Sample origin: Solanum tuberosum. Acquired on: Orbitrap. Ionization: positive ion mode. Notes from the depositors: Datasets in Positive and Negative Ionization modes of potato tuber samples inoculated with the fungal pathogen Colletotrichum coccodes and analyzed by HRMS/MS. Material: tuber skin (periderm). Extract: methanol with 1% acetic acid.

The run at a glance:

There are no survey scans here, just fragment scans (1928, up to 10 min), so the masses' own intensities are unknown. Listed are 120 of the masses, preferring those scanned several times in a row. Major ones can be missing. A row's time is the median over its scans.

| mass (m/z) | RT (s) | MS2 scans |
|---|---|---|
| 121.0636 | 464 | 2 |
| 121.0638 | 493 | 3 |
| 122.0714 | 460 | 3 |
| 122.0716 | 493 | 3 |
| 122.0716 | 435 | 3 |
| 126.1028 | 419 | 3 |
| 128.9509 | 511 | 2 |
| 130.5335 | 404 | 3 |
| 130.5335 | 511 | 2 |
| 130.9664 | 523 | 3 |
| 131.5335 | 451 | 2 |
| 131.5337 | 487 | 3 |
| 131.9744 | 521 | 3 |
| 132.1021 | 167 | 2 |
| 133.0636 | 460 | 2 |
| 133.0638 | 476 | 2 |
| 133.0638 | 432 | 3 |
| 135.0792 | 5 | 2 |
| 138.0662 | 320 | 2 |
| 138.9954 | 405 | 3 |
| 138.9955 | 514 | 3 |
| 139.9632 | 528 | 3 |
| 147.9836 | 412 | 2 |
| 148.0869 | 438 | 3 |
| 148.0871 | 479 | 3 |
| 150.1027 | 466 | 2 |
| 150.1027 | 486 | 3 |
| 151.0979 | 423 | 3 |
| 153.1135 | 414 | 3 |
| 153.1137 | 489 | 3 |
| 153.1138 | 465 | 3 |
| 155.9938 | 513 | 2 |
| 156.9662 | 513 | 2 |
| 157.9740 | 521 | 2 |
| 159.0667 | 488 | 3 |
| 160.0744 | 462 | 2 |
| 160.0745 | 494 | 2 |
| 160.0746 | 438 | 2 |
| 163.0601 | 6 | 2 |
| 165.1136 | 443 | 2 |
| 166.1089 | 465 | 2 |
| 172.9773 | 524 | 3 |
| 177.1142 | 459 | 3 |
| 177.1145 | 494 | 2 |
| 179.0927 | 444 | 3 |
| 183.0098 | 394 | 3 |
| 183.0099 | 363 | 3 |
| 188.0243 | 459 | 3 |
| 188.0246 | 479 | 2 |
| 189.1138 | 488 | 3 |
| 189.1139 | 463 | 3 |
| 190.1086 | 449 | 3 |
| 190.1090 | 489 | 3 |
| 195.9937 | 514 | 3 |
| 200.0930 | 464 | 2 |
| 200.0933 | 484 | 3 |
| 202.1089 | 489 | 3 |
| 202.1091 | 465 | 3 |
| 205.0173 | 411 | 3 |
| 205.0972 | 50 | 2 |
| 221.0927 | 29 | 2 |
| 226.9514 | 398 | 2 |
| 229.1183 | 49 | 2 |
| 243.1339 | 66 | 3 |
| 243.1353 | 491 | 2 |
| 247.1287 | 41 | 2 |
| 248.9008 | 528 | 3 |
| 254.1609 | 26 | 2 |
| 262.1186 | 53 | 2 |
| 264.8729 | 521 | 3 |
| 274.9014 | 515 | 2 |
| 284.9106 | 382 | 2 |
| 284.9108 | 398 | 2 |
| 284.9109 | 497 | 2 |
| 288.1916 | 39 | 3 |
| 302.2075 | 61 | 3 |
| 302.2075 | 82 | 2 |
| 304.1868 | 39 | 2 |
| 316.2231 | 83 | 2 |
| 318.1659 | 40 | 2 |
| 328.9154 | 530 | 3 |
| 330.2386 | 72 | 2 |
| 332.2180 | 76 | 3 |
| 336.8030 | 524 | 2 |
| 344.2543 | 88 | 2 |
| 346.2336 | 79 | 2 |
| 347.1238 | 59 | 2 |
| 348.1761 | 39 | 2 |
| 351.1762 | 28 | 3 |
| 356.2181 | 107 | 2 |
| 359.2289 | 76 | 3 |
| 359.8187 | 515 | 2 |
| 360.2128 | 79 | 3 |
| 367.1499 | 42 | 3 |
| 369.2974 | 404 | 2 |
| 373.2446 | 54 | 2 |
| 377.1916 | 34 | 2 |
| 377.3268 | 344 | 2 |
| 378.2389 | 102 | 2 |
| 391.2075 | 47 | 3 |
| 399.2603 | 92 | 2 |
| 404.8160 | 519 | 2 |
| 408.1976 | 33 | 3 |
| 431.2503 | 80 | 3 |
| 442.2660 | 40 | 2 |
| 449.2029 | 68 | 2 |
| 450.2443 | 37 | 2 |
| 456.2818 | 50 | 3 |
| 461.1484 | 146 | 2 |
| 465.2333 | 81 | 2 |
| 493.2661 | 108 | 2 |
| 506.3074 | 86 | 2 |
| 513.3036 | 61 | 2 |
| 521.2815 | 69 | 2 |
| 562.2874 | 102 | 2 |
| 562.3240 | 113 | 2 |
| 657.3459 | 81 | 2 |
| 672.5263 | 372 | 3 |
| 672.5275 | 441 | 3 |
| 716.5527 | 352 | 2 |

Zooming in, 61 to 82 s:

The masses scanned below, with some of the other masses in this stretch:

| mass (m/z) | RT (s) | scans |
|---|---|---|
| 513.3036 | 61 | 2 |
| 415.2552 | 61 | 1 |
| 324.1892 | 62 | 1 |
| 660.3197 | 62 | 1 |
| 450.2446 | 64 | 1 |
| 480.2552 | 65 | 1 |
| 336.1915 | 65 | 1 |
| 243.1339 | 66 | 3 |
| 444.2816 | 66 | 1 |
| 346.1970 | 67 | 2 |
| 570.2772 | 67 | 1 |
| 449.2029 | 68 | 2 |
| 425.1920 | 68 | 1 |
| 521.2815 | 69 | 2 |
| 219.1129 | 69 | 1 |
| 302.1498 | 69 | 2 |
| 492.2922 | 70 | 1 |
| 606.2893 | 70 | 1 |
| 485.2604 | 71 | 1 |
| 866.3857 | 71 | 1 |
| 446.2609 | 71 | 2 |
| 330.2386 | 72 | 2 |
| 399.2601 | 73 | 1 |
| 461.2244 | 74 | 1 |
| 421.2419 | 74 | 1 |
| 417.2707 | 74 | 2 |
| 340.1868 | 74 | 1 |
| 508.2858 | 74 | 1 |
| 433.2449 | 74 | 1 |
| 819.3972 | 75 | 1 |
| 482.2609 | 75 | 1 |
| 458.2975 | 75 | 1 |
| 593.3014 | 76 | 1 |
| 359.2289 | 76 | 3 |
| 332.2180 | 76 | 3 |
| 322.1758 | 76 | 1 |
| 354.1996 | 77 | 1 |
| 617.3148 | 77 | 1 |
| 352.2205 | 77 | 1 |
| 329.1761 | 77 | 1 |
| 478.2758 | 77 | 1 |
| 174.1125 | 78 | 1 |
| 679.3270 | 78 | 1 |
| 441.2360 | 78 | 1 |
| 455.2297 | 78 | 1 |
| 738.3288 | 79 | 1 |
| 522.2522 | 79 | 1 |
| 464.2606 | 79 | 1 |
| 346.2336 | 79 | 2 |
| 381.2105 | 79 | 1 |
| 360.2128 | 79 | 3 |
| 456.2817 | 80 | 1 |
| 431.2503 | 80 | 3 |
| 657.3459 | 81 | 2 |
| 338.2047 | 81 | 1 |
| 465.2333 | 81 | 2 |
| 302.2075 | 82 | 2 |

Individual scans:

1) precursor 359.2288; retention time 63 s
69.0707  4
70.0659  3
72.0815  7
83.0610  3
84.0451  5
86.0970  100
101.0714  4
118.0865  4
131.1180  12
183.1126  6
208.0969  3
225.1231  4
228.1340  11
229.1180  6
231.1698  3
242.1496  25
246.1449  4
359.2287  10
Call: Ion C16H31N4O5+, likely [M+H]+ of C16H30N4O5; structure open. Likely class: Carboxylic acids and derivatives.
Peak formulas, by exact mass: 72.0815 C4H10N+ | 84.0451 C4H6NO+ | 86.0970 C5H12N+ | 131.1180 C6H15N2O+ | 183.1126 C9H15N2O2+ (loss of C7H16N2O3) | 225.1231 C11H17N2O3+ (loss of C5H14N2O2) | 228.1340 C10H18N3O3+ (loss of C6H13NO2) | 229.1180 C10H17N2O4+ (loss of C6H14N2O) | 242.1496 C11H20N3O3+ (loss of C5H11NO2) | 359.2287 C16H31N4O5+ precursor
Structure candidates for C16H30N4O5 [M+H]+, most likely first: Ile-Gln-Val, CCC(C)C(N)C(=O)NC(CCC(N)=O)C(=O)NC(C(=O)O)C(C)C, p=19% | Leu-Gln-Val, CC(C)CC(N)C(=O)NC(CCC(N)=O)C(=O)NC(C(=O)O)C(C)C, p=11% | something else, p=70%

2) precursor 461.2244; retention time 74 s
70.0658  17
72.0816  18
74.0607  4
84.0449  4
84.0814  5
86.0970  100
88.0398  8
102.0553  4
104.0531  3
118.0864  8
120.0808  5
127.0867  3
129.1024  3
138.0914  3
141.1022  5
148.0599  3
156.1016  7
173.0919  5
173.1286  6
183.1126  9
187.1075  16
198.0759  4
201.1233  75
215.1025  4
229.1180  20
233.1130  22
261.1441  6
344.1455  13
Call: Ion C19H33N4O9+, likely [M+H]+ of C19H32N4O9; structure open.
Peak formulas, by exact mass: 70.0658 C4H8N+ | 72.0816 C4H10N+ | 74.0607 C3H8NO+ | 84.0449 C4H6NO+ | 84.0814 C5H10N+ | 86.0970 C5H12N+ | 88.0398 C3H6NO2+ | 118.0864 C5H12NO2+ | 120.0808 C8H10N+ | 141.1022 C7H13N2O+ | 156.1016 C8H14NO2+ | 173.0919 C7H13N2O3+ | 173.1286 C8H17N2O2+ | 183.1126 C9H15N2O2+ | 187.1075 C8H15N2O3+ | 201.1233 C9H17N2O3+ | 229.1180 C10H17N2O4+ | 233.1130 C9H17N2O5+ | 261.1441 C11H21N2O5+ | 344.1455 C14H22N3O7+ (loss of C5H11NO2)

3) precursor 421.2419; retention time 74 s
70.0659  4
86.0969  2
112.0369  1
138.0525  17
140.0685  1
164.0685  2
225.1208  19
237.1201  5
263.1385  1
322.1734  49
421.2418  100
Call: Ion C19H34N4NaO5+, likely [M+Na]+ of C19H34N4O5; structure open. Likely class: Polypeptides.
Peak formulas, by exact mass: 70.0659 C4H8N+ | 86.0969 C5H12N+ | 138.0525 C5H9NNaO2+ | 164.0685 C7H11NNaO2+ | 225.1208 C9H18N2NaO3+ (loss of C10H16N2O2) | 237.1201 C7H17N4O5+ (loss of C12H17Na) | 322.1734 C14H25N3NaO4+ (loss of C5H9NO) | 421.2418 C19H34N4NaO5+ precursor
Structure candidates for C19H34N4O5 [M+Na]+, most likely first: CCC(C)C(NC(=O)C(C)N)C(=O)N1CCCC1C(=O)NC(C(=O)O)C(C)C (in silico), p=6% | CCC(C)C(N)C(=O)NC(C)C(=O)N1CCCC1C(=O)NC(C(=O)O)C(C)C (in silico), p=5% | CC(C)CC(N)C(=O)NC(C)C(=O)N1CCCC1C(=O)NC(C(=O)O)C(C)C (in silico), p=3% | something else, p=86%

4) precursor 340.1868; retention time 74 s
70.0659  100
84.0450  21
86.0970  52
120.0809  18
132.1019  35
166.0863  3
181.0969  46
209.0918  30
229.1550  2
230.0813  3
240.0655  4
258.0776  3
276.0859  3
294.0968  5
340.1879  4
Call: Tentatively CCC(C)C(NC(=O)C1CCC(=O)N1)C(=O)N1CCCC1C(=O)O or a related isomer (C16H25N3O5, [M+H]+).
Peak formulas, by exact mass: 70.0659 C4H8N+ | 84.0450 C4H6NO+ | 86.0970 C5H12N+ | 120.0809 C8H10N+ | 132.1019 C6H14NO2+ | 181.0969 C9H13N2O2+ (loss of C7H13NO3) | 209.0918 C10H13N2O3+ (loss of C6H13NO2) | 340.1879 C16H26N3O5+ precursor
Structure candidates for C16H25N3O5 [M+H]+, most likely first: CCC(C)C(NC(=O)C1CCC(=O)N1)C(=O)N1CCCC1C(=O)O, p=6% | CC(C)CC(NC(=O)C1CCCN1C(=O)C1CCC(=O)N1)C(=O)O (in silico), p=3% | CCC(C)C(NC(=O)C1CCCN1C(=O)C1CCC(=O)N1)C(=O)O (in silico), p=3% | something else, p=88%

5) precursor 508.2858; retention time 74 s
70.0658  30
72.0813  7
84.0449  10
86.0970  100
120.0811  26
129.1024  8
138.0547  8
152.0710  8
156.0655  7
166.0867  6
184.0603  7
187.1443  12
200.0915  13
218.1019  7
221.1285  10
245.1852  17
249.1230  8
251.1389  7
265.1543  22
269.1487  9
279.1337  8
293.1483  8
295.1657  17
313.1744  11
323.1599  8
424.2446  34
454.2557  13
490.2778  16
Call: Mass differences fit 3 H2O to 454.2557. Small ions: 166.0867 C9H12NO2+, 156.0655 C7H10NO3+, 152.0710 C8H10NO2+, 138.0547 C7H8NO2+, 129.1024 C6H13N2O+, 120.0811 C8H10N+, 86.0970 C5H12N+, 84.0449 C4H6NO+, 72.0813 C4H10N+.

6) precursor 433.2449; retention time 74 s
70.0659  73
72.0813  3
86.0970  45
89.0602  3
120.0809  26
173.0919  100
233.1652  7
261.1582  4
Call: Ion C22H33N4O5+, likely [M+H]+ of C22H32N4O5; structure open.
Peak formulas, by exact mass: 70.0659 C4H8N+ | 86.0970 C5H12N+ | 120.0809 C8H10N+ | 173.0919 C7H13N2O3+ | 233.1652 C14H21N2O+

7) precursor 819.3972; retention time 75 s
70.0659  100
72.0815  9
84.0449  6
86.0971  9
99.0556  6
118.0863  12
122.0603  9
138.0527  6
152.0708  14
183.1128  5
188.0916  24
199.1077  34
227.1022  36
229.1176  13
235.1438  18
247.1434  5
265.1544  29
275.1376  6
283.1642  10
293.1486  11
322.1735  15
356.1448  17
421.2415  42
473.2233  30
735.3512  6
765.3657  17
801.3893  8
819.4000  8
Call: Mass differences fit 3 H2O to 765.3657. Small ions: 152.0708 C8H10NO2+, 122.0603 C7H8NO+, 118.0863 C5H12NO2+, 99.0556 C4H7N2O+, 86.0971 C5H12N+, 84.0449 C4H6NO+.

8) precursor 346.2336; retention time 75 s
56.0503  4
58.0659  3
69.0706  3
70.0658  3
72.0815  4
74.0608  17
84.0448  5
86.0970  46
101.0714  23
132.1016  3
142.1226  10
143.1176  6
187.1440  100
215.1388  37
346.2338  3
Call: Tentatively Thr-Ile-Leu, CCC(C)C(NC(=O)C(N)C(C)O)C(=O)NC(CC(C)C)C(=O)O or a related isomer (C16H31N3O5, [M+H]+). Likely class: Polypeptides.
Peak formulas, by exact mass: 74.0608 C3H8NO+ | 84.0448 C4H6NO+ | 86.0970 C5H12N+ | 101.0714 C4H9N2O+ | 142.1226 C8H16NO+ | 143.1176 C7H15N2O+ | 187.1440 C9H19N2O2+ (loss of C7H13NO3) | 215.1388 C10H19N2O3+ (loss of C6H13NO2) | 346.2338 C16H32N3O5+ precursor
Structure candidates for C16H31N3O5 [M+H]+, most likely first: Thr-Ile-Leu, CCC(C)C(NC(=O)C(N)C(C)O)C(=O)NC(CC(C)C)C(=O)O, p=9% | Thr-Ile-Ile, CCC(C)C(NC(=O)C(NC(=O)C(N)C(C)O)C(C)CC)C(=O)O, p=5% | Thr-Leu-Leu, CC(C)CC(NC(=O)C(CC(C)C)NC(=O)C(N)C(C)O)C(=O)O, p=5% | Thr-Leu-Ile, CCC(C)C(NC(=O)C(CC(C)C)NC(=O)C(N)C(C)O)C(=O)O, p=4% | something else, p=77%

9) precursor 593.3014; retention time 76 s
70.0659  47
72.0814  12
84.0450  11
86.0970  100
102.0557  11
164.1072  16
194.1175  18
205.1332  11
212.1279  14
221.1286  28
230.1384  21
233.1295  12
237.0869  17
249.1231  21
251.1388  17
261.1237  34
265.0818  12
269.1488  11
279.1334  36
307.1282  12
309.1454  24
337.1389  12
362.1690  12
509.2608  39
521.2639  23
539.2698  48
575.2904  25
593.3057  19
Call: Mass differences fit H2O to 575.2904, 3 H2O to 539.2698. Small ions: 164.1072 C10H14NO+, 86.0970 C5H12N+, 84.0450 C4H6NO+, 72.0814 C4H10N+.

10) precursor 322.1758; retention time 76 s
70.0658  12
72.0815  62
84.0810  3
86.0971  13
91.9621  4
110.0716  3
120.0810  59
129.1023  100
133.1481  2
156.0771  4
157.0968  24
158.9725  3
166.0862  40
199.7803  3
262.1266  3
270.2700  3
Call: Tentatively Val-Gly-Phe, CC(C)C(N)C(=O)NCC(=O)NC(Cc1ccccc1)C(=O)O or a related isomer (C16H23N3O4, [M+H]+). Likely class: Polypeptides.
Peak formulas, by exact mass: 70.0658 C4H8N+ | 72.0815 C4H10N+ | 86.0971 C5H12N+ | 120.0810 C8H10N+ | 129.1023 C6H13N2O+ (loss of C10H11NO3) | 157.0968 C7H13N2O2+ (loss of C9H11NO2) | 166.0862 C9H12NO2+ (loss of C7H12N2O2)

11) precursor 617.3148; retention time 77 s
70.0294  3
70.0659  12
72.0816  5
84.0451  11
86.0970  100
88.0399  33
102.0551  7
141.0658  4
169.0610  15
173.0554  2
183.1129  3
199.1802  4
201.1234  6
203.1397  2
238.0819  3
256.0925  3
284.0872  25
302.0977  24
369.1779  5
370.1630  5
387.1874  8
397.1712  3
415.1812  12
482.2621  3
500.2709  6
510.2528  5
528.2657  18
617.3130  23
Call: Best ion formula, uncertain: C26H45N6O11+. This spectrum alone may not be enough to confirm it.
Peak formulas, by exact mass: 70.0659 C4H8N+ | 72.0816 C4H10N+ | 84.0451 C4H6NO+ | 86.0970 C5H12N+ | 88.0399 C3H6NO2+ | 102.0551 C4H8NO2+ | 141.0658 C6H9N2O2+ | 169.0610 C7H9N2O3+ | 199.1802 C11H23N2O+ | 201.1234 C9H17N2O3+ | 284.0872 C11H14N3O6+ | 369.1779 C16H25N4O6+ | 500.2709 C22H38N5O8+ (loss of C4H7NO3) | 528.2657 C23H38N5O9+ (loss of C3H7NO2) | 617.3130 C26H45N6O11+ precursor

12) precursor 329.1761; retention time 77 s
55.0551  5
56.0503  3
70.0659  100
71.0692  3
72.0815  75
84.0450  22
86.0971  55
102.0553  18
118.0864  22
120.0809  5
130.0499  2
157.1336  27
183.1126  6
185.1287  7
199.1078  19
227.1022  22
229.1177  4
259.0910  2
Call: Small ions: 120.0809 C8H10N+, 118.0864 C5H12NO2+, 102.0553 C4H8NO2+, 86.0971 C5H12N+, 84.0450 C4H6NO+.

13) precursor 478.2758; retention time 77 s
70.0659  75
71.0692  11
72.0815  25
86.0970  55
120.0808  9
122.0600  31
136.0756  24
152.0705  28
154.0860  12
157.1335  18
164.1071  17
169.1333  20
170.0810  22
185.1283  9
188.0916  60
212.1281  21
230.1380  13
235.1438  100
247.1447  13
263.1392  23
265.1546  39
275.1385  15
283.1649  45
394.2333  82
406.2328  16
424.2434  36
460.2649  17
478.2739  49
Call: Mass differences fit H2O to 460.2649. Small ions: 170.0810 C8H12NO3+, 164.1071 C10H14NO+, 157.1335 C8H17N2O+, 152.0705 C8H10NO2+, 136.0756 C8H10NO+, 122.0600 C7H8NO+, 120.0808 C8H10N+, 86.0970 C5H12N+.

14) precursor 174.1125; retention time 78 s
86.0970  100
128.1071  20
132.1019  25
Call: Tentatively N-acetyl-l-leucine, CC(=O)NC(CC(C)C)C(=O)O or a related isomer (C8H15NO3, [M+H]+). Likely class: Carboxylic acids and derivatives.
Peak formulas, by exact mass: 86.0970 C5H12N+ (loss of C3H4O3) | 128.1071 C7H14NO+ (loss of CH2O2) | 132.1019 C6H14NO2+ (loss of C2H2O)

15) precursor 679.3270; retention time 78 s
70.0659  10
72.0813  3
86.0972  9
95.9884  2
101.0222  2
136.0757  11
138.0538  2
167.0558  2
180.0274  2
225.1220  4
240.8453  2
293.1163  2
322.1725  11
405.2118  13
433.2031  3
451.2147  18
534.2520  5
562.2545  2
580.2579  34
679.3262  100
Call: Tentatively CC(C)CC(NC(=O)C(C)N)C(=O)N1CCCC1C(=O)NC(CCC(=O)O)C(=O)NC(CCC(=O)O)C(=O)NC(C(=O)O)C(C)C or a related isomer (C29H48N6O11, [M+Na]+). Likely class: Polypeptides. Another ion of the same compound would help confirm this.
Peak formulas, by exact mass: 70.0659 C4H8N+ | 72.0813 C4H10N+ | 86.0972 C5H12N+ | 136.0757 C8H10NO+ | 225.1220 C9H18N2NaO3+ | 322.1725 C11H24N5O6+ | 433.2031 C14H30N6NaO8+ | 580.2579 C24H39N5NaO10+ (loss of C5H9NO) | 679.3262 C29H48N6NaO11+ precursor

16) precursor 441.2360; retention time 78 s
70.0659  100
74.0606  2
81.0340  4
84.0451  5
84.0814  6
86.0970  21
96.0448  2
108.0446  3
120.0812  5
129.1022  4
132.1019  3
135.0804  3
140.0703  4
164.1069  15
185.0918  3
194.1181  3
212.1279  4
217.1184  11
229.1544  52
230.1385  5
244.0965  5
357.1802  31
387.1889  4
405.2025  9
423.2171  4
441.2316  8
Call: Small ions: 164.1069 C10H14NO+, 120.0812 C8H10N+, 86.0970 C5H12N+, 84.0814 C5H10N+.

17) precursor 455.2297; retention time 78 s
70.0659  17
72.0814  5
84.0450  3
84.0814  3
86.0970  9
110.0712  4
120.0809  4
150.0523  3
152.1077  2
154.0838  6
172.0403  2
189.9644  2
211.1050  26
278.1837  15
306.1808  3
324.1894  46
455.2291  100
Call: Small ions: 120.0809 C8H10N+, 110.0712 C5H8N3+, 86.0970 C5H12N+, 84.0814 C5H10N+, 84.0450 C4H6NO+, 72.0814 C4H10N+.

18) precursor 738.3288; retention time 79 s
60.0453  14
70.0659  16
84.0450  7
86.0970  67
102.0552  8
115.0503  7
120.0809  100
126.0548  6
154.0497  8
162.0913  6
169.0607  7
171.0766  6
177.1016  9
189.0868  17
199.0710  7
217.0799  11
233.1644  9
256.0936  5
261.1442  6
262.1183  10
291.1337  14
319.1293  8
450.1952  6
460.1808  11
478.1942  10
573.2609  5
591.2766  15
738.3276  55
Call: Small ions: 171.0766 C7H11N2O3+, 169.0607 C7H9N2O3+, 154.0497 C7H8NO3+, 126.0548 C6H8NO2+, 120.0809 C8H10N+, 115.0503 C4H7N2O2+, 102.0552 C4H8NO2+, 86.0970 C5H12N+, 84.0450 C4H6NO+.

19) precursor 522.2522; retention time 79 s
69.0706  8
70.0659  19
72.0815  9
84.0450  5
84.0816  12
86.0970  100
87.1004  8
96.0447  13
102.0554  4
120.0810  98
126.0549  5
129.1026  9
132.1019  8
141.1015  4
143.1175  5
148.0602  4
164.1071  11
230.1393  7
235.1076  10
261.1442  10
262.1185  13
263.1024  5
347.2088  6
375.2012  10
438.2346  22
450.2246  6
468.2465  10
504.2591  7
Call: Small ions: 164.1071 C10H14NO+, 132.1019 C6H14NO2+, 129.1026 C6H13N2O+, 120.0810 C8H10N+, 96.0447 C5H6NO+, 86.0970 C5H12N+.

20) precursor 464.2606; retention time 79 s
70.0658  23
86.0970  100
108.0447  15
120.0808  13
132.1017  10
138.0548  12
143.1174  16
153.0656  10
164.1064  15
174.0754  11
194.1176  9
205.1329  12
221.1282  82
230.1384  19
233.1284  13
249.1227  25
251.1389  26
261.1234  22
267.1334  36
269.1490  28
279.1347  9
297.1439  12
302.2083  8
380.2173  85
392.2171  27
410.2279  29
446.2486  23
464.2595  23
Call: Small ions: 153.0656 C7H9N2O2+, 138.0548 C7H8NO2+, 132.1017 C6H14NO2+, 120.0808 C8H10N+, 108.0447 C6H6NO+, 86.0970 C5H12N+.

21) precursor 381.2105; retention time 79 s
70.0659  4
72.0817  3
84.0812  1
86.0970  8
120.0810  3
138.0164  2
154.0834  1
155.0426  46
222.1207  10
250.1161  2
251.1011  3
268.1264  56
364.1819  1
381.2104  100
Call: This mass peaks at the same time as that of scan 1, and the two masses fit one molecule, C16H30N4O5, as [M+H]+ there and [M+Na]+ here. That would make the ion C16H30N4NaO5+.
Peak formulas, by exact mass: 70.0659 C4H8N+ | 72.0817 C4H10N+ | 86.0970 C5H12N+ | 120.0810 C8H10N+ | 155.0426 C4H8N2NaO3+ | 222.1207 C9H17N3NaO2+ (loss of C7H13NO3) | 250.1161 C10H17N3NaO3+ (loss of C6H13NO2) | 251.1011 C10H16N2NaO4+ (loss of C6H14N2O) | 268.1264 C10H19N3NaO4+ (loss of C6H11NO) | 381.2104 C16H30N4NaO5+ precursor

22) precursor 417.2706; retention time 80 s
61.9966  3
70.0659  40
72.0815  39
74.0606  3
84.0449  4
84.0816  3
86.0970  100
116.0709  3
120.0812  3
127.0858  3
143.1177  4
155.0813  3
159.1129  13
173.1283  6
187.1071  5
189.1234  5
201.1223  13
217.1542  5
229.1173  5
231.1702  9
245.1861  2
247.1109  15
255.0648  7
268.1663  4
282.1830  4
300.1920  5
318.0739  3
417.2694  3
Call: Ion C19H37N4O6+, likely [M+H]+ of C19H36N4O6; structure open.
Peak formulas, by exact mass: 70.0659 C4H8N+ | 72.0815 C4H10N+ | 86.0970 C5H12N+ | 143.1177 C7H15N2O+ | 159.1129 C7H15N2O2+ | 173.1283 C8H17N2O2+ | 187.1071 C8H15N2O3+ | 189.1234 C8H17N2O3+ | 217.1542 C10H21N2O3+ | 231.1702 C11H23N2O3+ (loss of C8H14N2O3) | 300.1920 C14H26N3O4+ (loss of C5H11NO2) | 417.2694 C19H37N4O6+ precursor

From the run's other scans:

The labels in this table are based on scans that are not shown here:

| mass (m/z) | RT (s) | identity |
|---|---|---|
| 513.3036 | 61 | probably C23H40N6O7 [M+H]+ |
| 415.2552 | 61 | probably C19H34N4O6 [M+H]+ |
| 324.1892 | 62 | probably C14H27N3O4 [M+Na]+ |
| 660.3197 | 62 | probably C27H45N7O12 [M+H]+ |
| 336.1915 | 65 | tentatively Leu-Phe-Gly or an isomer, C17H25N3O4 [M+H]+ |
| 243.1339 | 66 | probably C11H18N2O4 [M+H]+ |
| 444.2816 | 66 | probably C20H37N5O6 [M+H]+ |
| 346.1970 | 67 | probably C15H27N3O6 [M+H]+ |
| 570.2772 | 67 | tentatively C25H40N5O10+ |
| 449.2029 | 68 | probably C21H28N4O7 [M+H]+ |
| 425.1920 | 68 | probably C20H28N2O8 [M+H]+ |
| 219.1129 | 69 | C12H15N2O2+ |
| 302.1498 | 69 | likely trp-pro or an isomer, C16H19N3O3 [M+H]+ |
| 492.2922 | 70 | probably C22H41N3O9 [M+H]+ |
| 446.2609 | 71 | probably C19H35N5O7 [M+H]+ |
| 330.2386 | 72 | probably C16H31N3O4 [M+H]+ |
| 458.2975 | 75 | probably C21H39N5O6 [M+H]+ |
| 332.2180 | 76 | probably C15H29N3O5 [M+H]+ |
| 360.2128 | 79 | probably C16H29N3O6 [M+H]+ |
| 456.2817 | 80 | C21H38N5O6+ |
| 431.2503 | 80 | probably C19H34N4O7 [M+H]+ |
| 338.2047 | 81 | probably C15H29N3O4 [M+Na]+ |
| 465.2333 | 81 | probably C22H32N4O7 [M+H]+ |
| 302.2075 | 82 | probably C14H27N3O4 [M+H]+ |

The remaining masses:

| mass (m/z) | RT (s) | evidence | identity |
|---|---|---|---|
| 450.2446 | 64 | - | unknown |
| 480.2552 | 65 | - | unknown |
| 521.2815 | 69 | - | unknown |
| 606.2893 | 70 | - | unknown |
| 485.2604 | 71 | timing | probably [2M+H]+ of the molecule that gives 243.1339 (C11H18N2O4) |
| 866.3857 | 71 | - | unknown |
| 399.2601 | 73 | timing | probably [M+H-H2O]+ of the molecule that gives 417.2707 (C19H36N4O6) |
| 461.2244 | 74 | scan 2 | probably C19H32N4O9 [M+H]+ |
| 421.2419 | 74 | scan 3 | probably C19H34N4O5 [M+Na]+ |
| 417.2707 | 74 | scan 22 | probably C19H36N4O6 [M+H]+ |
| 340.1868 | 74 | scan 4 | tentatively CCC(C)C(NC(=O)C1CCC(=O)N1)C(=O)N1CCCC1C(=O)O or an isomer, C16H25N3O5 [M+H]+ |
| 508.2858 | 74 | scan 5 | unknown |
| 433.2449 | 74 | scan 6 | probably C22H32N4O5 [M+H]+ |
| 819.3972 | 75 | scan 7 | unknown |
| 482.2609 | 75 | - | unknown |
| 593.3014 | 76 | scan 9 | unknown |
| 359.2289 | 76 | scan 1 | probably C16H30N4O5 [M+H]+ |
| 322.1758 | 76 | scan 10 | tentatively Val-Gly-Phe or an isomer, C16H23N3O4 [M+H]+ |
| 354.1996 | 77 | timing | probably [M+Na]+ of the molecule that gives 332.2180 (C15H29N3O5) |
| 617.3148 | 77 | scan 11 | tentatively C26H45N6O11+ |
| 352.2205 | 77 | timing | probably [M+Na]+ of the molecule that gives 330.2386 (C16H31N3O4) |
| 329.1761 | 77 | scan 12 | unknown |
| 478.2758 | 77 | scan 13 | unknown |
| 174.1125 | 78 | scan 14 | tentatively N-acetyl-l-leucine or an isomer, C8H15NO3 [M+H]+ |
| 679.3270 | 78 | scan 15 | tentatively CC(C)CC(NC(=O)C(C)N)C(=O)N1CCCC1C(=O)NC(CCC(=O)O)C(=O)NC(CCC(=O)O)C(=O)NC(C(=O)O)C(C)C or an isomer, C29H48N6O11 [M+Na]+ |
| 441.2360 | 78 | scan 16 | unknown |
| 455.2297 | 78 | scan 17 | unknown |
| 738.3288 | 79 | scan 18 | unknown |
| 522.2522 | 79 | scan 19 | unknown |
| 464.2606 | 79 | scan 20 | unknown |
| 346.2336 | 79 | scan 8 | tentatively Thr-Ile-Leu or an isomer, C16H31N3O5 [M+H]+ |
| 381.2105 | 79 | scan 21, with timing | probably [M+Na]+ of the molecule that gives 359.2289 (C16H30N4O5) |
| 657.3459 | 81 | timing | probably [M+H]+ of the molecule that gives 679.3270 (C29H48N6O11) |

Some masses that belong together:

- At 66 s, 2 masses probably come from one molecule, C11H18N2O4: 243.1339 [M+H]+ and 485.2604 [2M+H]+.
- At 72 s, 2 masses probably come from one molecule, C16H31N3O4: 330.2386 [M+H]+ and 352.2205 [M+Na]+.
- At 74 s, 2 masses probably come from one molecule, C19H36N4O6: 417.2707 [M+H]+ and 399.2601 [M+H-H2O]+.
- At 76 s, 2 masses probably come from one molecule, C16H30N4O5: 359.2289 [M+H]+ and 381.2105 [M+Na]+.
- At 76 s, 2 masses probably come from one molecule, C15H29N3O5: 332.2180 [M+H]+ and 354.1996 [M+Na]+.
- At 78 s, 2 masses probably come from one molecule, tentatively CC(C)CC(NC(=O)C(C)N)C(=O)N1CCCC1C(=O)NC(CCC(=O)O)C(=O)NC(CCC(=O)O)C(=O)NC(C(=O)O)C(C)C or an isomer (C29H48N6O11): 679.3270 [M+Na]+ and 657.3459 [M+H]+.